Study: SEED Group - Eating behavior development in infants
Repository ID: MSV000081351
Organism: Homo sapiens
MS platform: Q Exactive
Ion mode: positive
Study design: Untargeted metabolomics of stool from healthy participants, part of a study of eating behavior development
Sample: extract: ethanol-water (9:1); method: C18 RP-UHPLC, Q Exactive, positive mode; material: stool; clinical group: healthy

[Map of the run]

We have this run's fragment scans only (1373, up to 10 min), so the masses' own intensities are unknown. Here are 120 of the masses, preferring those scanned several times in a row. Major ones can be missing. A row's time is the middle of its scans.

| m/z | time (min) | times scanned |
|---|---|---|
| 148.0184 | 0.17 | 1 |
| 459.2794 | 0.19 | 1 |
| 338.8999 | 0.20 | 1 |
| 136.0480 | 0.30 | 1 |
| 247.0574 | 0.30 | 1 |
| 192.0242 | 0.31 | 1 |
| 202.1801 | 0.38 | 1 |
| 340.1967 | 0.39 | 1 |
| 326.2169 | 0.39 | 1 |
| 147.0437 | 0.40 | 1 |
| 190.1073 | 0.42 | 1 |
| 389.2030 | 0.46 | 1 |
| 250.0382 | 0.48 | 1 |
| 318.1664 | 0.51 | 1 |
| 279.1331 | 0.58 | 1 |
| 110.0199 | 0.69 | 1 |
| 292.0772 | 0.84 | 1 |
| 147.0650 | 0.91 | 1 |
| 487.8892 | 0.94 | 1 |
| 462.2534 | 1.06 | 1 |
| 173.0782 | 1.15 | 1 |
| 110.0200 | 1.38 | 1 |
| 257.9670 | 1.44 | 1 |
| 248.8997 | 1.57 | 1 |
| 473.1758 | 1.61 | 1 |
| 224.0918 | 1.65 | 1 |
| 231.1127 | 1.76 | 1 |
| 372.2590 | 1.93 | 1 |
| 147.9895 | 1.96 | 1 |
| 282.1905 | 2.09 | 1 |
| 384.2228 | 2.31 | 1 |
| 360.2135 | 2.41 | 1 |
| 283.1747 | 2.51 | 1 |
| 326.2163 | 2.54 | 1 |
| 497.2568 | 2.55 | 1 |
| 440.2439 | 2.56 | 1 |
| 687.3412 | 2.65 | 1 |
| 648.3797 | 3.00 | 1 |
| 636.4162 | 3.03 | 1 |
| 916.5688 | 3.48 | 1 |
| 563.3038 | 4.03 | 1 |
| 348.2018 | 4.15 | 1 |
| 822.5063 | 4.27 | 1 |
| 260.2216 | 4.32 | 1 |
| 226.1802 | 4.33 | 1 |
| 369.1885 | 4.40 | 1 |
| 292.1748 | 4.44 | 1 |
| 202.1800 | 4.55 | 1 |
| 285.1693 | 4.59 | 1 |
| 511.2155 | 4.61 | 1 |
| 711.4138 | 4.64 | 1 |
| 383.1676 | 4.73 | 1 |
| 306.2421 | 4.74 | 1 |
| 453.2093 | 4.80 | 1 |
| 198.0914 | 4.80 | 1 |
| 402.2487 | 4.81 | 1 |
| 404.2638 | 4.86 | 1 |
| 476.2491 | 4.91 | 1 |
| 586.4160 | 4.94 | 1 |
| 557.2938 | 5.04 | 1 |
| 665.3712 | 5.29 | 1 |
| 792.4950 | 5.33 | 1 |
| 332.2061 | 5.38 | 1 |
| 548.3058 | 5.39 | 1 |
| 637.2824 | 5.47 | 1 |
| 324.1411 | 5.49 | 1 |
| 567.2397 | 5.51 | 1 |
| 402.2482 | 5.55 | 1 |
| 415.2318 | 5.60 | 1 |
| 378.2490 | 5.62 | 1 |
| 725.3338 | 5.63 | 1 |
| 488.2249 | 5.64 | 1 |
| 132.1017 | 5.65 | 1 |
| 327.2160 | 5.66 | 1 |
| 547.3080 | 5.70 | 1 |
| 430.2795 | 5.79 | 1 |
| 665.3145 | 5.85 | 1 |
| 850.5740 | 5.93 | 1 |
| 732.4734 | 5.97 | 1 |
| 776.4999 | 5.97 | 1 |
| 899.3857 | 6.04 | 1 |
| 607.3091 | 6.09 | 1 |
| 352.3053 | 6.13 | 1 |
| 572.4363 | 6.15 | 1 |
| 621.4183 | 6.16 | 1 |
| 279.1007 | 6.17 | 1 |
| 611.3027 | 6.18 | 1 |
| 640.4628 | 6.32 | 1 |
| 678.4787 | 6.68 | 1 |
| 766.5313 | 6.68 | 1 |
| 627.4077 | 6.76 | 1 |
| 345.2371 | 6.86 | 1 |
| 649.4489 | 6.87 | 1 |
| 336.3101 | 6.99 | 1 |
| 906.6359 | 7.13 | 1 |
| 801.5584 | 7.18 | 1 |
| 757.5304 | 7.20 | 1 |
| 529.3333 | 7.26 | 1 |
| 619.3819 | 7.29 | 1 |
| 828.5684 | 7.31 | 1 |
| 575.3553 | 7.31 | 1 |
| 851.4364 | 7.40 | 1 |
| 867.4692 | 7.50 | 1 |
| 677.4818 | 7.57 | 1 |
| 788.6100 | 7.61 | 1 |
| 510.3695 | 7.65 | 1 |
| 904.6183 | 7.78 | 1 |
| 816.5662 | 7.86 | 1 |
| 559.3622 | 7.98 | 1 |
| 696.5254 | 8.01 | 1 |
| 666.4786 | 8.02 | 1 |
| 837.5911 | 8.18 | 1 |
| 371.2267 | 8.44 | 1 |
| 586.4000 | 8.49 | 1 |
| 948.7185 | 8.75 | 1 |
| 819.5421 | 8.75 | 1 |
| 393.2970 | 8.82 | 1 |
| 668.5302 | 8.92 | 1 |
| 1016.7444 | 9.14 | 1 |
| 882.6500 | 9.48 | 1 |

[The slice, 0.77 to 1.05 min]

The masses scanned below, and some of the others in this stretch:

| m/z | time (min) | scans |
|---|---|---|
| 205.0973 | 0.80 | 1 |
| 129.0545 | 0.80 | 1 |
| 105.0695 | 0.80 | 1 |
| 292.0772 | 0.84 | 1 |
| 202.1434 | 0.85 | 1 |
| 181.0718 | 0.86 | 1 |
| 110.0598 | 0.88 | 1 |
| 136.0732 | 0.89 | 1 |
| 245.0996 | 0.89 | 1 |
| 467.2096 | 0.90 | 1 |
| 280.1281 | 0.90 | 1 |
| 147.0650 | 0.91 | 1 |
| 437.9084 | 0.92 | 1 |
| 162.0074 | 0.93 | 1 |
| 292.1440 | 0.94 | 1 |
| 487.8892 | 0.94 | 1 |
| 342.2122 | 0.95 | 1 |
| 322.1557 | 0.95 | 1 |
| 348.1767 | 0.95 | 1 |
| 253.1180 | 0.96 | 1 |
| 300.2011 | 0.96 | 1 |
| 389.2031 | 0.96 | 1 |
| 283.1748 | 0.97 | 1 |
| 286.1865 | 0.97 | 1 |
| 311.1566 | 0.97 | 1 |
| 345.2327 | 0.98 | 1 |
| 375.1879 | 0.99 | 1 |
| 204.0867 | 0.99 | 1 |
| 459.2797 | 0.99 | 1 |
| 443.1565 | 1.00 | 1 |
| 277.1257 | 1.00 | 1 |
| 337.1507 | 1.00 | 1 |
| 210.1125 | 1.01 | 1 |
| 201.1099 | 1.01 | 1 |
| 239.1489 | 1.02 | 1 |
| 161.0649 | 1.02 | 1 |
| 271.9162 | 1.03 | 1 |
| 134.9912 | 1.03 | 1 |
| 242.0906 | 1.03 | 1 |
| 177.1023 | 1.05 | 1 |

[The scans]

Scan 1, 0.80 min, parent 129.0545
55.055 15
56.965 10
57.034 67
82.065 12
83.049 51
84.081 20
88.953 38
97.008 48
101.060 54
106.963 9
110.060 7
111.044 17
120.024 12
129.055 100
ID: Precursor loses H2O to 111.044, CO to 101.060, CH2O2 to 83.049, C2H2O3 to 55.055. By mass alone: 111.044 C6H7O2+, 101.060 C5H9O2+, 83.049 C5H7O+, 57.034 C3H5O+, 55.055 C4H7+.

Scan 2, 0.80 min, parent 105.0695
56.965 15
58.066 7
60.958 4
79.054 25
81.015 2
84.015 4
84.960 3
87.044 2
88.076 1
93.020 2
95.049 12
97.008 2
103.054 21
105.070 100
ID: Composition C8H9+; not identified further.

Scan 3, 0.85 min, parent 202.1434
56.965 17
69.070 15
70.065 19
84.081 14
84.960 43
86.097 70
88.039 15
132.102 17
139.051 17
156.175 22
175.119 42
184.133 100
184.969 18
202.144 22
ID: Precursor loses H2O to 184.133. Fragment formulas: 184.133 C10H18NO2+, 132.102 C6H14NO2+, 86.097 C5H12N+, 70.065 C4H8N+. C10H20NO3+; most likely C10H19NO3 as [M+H]+. No structure assigned. (p = 0.85)

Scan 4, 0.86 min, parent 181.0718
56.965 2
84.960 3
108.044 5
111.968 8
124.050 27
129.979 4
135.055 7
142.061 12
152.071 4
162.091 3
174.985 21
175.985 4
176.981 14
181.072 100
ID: C7H9N4O2+; most likely C7H8N4O2 as [M+H]+. No structure assigned.

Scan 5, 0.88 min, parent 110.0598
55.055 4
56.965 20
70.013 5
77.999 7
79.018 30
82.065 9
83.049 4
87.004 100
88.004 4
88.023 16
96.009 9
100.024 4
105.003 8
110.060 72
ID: Precursor loses CH5N to 79.018. Ion formula probably C6H8NO+. A better scan would help confirm this. Much of the strong signal is not assigned to this ion.

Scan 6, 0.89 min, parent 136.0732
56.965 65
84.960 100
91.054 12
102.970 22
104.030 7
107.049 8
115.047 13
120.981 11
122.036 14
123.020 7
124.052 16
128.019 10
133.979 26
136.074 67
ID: Ion formula probably C6H11NNaO+. This ion alone may not settle the call. Much of the strong signal is not assigned to this ion.

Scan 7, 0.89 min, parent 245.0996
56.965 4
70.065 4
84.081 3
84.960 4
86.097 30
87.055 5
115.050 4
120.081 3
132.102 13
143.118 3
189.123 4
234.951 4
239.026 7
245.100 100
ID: By mass alone: 120.081 C8H10N+, 115.050 C4H7N2O2+, 87.055 C3H7N2O+, 86.097 C5H12N+, 70.065 C4H8N+.

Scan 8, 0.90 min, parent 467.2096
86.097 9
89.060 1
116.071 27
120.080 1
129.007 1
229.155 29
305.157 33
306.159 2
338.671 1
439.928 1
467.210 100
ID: Precursor loses C6H10O5 to 305.157. By mass alone: 116.071 C5H10NO2+, 86.097 C5H12N+.

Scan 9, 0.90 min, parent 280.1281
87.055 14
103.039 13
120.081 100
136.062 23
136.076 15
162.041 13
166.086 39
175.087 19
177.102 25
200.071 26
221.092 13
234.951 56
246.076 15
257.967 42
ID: Assigned ions: 200.071 C12H10NO2+, 175.087 C10H11N2O+, 166.086 C9H12NO2+, 120.081 C8H10N+. Tentatively asparaginyl-phenylalanine, NC(=O)CC(N)C(=O)NC(Cc1ccccc1)C(=O)O or a related isomer (C13H17N3O4, [M+H]+). (p = 0.51) Likely class: Carboxylic acids and derivatives.

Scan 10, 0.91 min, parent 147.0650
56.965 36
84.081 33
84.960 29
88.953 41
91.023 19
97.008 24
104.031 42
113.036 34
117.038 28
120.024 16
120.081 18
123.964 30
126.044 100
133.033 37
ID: By mass alone: 84.081 C5H10N+.

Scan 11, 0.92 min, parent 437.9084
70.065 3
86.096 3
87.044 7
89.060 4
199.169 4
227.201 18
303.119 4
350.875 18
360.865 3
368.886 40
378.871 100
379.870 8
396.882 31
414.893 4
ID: Likely inorganic or metal-containing ion. (p = 0.80)

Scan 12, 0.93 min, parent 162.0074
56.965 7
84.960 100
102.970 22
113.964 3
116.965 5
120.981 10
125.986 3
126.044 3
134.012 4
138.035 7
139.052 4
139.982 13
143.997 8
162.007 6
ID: Likely metal adduct ion. (p = 0.64)

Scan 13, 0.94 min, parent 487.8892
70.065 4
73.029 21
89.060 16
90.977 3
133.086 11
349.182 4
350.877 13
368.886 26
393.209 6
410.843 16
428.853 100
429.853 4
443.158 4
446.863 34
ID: Likely inorganic or metal-containing ion. (p = 0.80)

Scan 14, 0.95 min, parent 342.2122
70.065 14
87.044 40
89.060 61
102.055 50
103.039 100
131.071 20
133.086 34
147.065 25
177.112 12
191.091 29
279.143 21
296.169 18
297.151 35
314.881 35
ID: Ion formula probably C14H32NO8+. A better scan would help confirm this. (p = 0.74)

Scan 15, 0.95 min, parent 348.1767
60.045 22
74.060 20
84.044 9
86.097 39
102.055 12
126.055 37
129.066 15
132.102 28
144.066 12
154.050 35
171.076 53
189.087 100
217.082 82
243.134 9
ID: C14H26N3O7+; most likely C14H25N3O7 as [M+H]+. No structure assigned. (p = 0.97).
Chance of each structure for C14H25N3O7 [M+H]+:
- 24% Ser-Glu-Leu, CC(C)CC(NC(=O)C(CCC(=O)O)NC(=O)C(N)CO)C(=O)O
- 7% Ser-Glu-Ile, CCC(C)C(NC(=O)C(CCC(=O)O)NC(=O)C(N)CO)C(=O)O
- 69% not listed

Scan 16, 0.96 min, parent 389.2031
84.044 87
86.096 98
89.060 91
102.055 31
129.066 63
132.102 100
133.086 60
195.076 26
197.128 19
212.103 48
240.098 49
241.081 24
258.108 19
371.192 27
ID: C16H29N4O7+; most likely C16H28N4O7 as [M+H]+. No structure assigned. (p = 0.95).
Chance of each structure for C16H28N4O7 [M+H]+:
- 34% Gln-Glu-Leu, CC(C)CC(NC(=O)C(CCC(=O)O)NC(=O)C(N)CCC(N)=O)C(=O)O
- 9% Gln-Glu-Ile, CCC(C)C(NC(=O)C(CCC(=O)O)NC(=O)C(N)CCC(N)=O)C(=O)O
- 8% Glu-Gln-Leu, CC(C)CC(NC(=O)C(CCC(N)=O)NC(=O)C(N)CCC(=O)O)C(=O)O
- 49% not listed

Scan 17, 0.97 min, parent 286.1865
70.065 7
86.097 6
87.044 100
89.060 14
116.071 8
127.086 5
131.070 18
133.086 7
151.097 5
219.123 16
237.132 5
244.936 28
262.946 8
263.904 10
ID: Assigned ions: 237.132 C10H21O6+, 219.123 C10H19O5+, 151.097 C6H15O4+, 131.070 C6H11O3+, 89.060 C4H9O2+, 87.044 C4H7O2+. Ion formula probably C11H28NO7+. (p = 0.69).
Chance of each structure for C11H24O7 [M+NH4]+:
- 47% COC(O)COCCOCCOCCOCCO
- 53% not listed

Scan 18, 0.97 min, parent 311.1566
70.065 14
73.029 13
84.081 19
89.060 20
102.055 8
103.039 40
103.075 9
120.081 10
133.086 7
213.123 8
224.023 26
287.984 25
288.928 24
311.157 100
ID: C13H24N2NaO5+; most likely C13H24N2O5 as [M+Na]+. No structure assigned. This ion alone may not settle the call. (p = 0.71)

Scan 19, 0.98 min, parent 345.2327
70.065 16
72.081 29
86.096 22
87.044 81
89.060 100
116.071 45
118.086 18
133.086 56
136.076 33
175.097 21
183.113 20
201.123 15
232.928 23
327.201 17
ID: By mass alone: 116.071 C5H10NO2+, 89.060 C4H9O2+, 87.044 C4H7O2+, 86.096 C5H12N+, 72.081 C4H10N+.

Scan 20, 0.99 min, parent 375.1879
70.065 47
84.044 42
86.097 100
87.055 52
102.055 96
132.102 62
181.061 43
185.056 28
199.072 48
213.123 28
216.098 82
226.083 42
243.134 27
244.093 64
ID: Fragments: 216.098 C8H14N3O4+, 102.055 C4H8NO2+, 86.097 C5H12N+. C15H27N4O7+; most likely C15H26N4O7 as [M+H]+. No structure assigned. (p = 0.97).
Chance of each structure for C15H26N4O7 [M+H]+:
- 9% Asn-Glu-Ile, CCC(C)C(NC(=O)C(CCC(=O)O)NC(=O)C(N)CC(N)=O)C(=O)O
- 6% Asn-Glu-Leu, CC(C)CC(NC(=O)C(CCC(=O)O)NC(=O)C(N)CC(N)=O)C(=O)O
- 85% not listed

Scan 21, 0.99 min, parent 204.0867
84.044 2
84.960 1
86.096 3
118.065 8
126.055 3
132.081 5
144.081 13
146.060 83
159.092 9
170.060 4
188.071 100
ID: Composition C8H14NO5+; not identified further. A better scan would help confirm this. Much of the strong signal is not assigned to this ion.

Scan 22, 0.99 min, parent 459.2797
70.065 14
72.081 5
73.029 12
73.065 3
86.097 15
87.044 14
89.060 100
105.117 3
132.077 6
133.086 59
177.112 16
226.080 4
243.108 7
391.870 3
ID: By mass alone: 89.060 C4H9O2+, 87.044 C4H7O2+, 86.097 C5H12N+, 73.029 C3H5O2+, 70.065 C4H8N+.

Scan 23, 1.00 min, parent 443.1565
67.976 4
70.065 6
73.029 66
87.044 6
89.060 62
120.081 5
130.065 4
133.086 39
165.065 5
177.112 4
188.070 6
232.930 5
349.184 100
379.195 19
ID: By mass alone: 120.081 C8H10N+, 89.060 C4H9O2+, 87.044 C4H7O2+, 73.029 C3H5O2+, 70.065 C4H8N+.

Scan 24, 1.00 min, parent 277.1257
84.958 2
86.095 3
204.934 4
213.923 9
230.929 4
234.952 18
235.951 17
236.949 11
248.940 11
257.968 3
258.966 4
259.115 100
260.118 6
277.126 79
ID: Precursor loses H2O to 259.115. Ion formula probably C10H22NaO7+. This ion alone may not settle the call. (p = 0.61)

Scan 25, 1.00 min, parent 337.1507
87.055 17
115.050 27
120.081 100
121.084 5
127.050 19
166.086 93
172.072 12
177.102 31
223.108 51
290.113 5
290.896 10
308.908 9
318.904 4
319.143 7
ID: Peaks explained: 166.086 C9H12NO2+, 120.081 C8H10N+. C15H21N4O5+; most likely C15H20N4O5 as [M+H]+. No structure assigned. (p = 0.95).
Chance of each structure for C15H20N4O5 [M+H]+:
- 22% NCC(=O)NCC(=O)NCC(=O)NC(Cc1ccccc1)C(=O)O (in silico)
- 78% not listed

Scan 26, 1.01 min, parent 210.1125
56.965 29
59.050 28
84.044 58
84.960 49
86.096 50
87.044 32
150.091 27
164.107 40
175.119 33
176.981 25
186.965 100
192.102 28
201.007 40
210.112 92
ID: Precursor loses H2O to 192.102, CH2O2 to 164.107, C2H4O2 to 150.091. Composition C11H16NO3+; not identified further. (p = 0.91)

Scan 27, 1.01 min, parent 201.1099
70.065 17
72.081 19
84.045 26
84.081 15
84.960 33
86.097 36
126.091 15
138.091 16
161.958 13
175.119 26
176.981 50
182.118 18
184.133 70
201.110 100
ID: By mass alone: 126.091 C7H12NO+, 84.081 C5H10N+, 72.081 C4H10N+, 70.065 C4H8N+.

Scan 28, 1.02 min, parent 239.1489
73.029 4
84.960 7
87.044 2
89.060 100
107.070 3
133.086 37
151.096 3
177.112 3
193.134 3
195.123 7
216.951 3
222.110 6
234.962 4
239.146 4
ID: Peaks explained: 195.123 C8H19O5+, 89.060 C4H9O2+, 73.029 C3H5O2+. [M+H]+ of C10H22O6, probably pentaethylene glycol, OCCOCCOCCOCCOCCO. (p = 0.85). Likely class: Organooxygen compounds.
Chance of each structure for C10H22O6 [M+H]+:
- 85% pentaethylene glycol, OCCOCCOCCOCCOCCO
- 15% not listed

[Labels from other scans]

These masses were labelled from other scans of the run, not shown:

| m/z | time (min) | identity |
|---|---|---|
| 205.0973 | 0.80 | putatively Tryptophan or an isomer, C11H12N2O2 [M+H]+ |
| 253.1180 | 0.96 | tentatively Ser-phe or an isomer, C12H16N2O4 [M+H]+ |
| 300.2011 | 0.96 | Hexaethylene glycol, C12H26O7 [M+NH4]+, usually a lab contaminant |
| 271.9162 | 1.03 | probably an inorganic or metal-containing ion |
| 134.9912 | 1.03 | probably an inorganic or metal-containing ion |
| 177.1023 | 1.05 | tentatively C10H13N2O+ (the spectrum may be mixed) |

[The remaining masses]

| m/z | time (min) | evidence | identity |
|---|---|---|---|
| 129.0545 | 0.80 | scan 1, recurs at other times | unknown (perhaps background, or a peak's tail) |
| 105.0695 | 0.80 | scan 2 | probably C8H9+ |
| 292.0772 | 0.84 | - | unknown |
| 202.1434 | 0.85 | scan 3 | probably C10H19NO3 [M+H]+ |
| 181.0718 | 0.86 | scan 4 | probably C7H8N4O2 [M+H]+ |
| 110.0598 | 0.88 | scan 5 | tentatively C6H8NO+ (the spectrum may be mixed) |
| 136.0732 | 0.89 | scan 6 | tentatively C6H11NNaO+ (the spectrum may be mixed) |
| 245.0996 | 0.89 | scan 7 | unknown |
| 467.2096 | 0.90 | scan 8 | unknown |
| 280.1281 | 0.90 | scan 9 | tentatively asparaginyl-phenylalanine or an isomer, C13H17N3O4 [M+H]+ |
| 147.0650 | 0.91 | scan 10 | unknown |
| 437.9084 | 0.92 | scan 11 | probably an inorganic or metal-containing ion |
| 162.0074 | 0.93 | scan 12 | probably a metal adduct ion |
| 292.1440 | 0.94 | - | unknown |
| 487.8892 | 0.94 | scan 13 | probably an inorganic or metal-containing ion |
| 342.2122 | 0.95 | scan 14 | tentatively C14H32NO8+ |
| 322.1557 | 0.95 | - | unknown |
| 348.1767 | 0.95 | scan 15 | probably C14H25N3O7 [M+H]+ |
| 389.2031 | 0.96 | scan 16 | probably C16H28N4O7 [M+H]+ |
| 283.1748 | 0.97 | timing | probably [M+H]+ of the molecule that gives 300.2011 (Hexaethylene glycol), usually a lab contaminant |
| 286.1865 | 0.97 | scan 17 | tentatively C11H28NO7+ |
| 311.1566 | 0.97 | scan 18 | probably C13H24N2O5 [M+Na]+ |
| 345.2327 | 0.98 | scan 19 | unknown |
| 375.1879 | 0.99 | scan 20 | probably C15H26N4O7 [M+H]+ |
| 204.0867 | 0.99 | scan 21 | probably C8H14NO5+ (the spectrum may be mixed) |
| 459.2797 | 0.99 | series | probably a PEG-type polymer or detergent, in a series with steps of C2H4O |
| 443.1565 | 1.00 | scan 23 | unknown |
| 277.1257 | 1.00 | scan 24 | tentatively C10H22NaO7+ |
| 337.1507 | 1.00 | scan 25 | probably C15H20N4O5 [M+H]+ |
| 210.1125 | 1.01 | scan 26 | C11H16NO3+ |
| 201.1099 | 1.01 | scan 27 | unknown |
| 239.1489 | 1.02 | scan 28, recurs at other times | likely pentaethylene glycol, C10H22O6 [M+H]+, usually a lab contaminant (perhaps background, or a peak's tail) |
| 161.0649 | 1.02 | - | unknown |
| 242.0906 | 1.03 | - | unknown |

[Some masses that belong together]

- At 0.96 min, 2 masses probably come from one molecule, Hexaethylene glycol (C12H26O7), usually a lab contaminant: 300.2011 [M+NH4]+ and 283.1748 [M+H]+.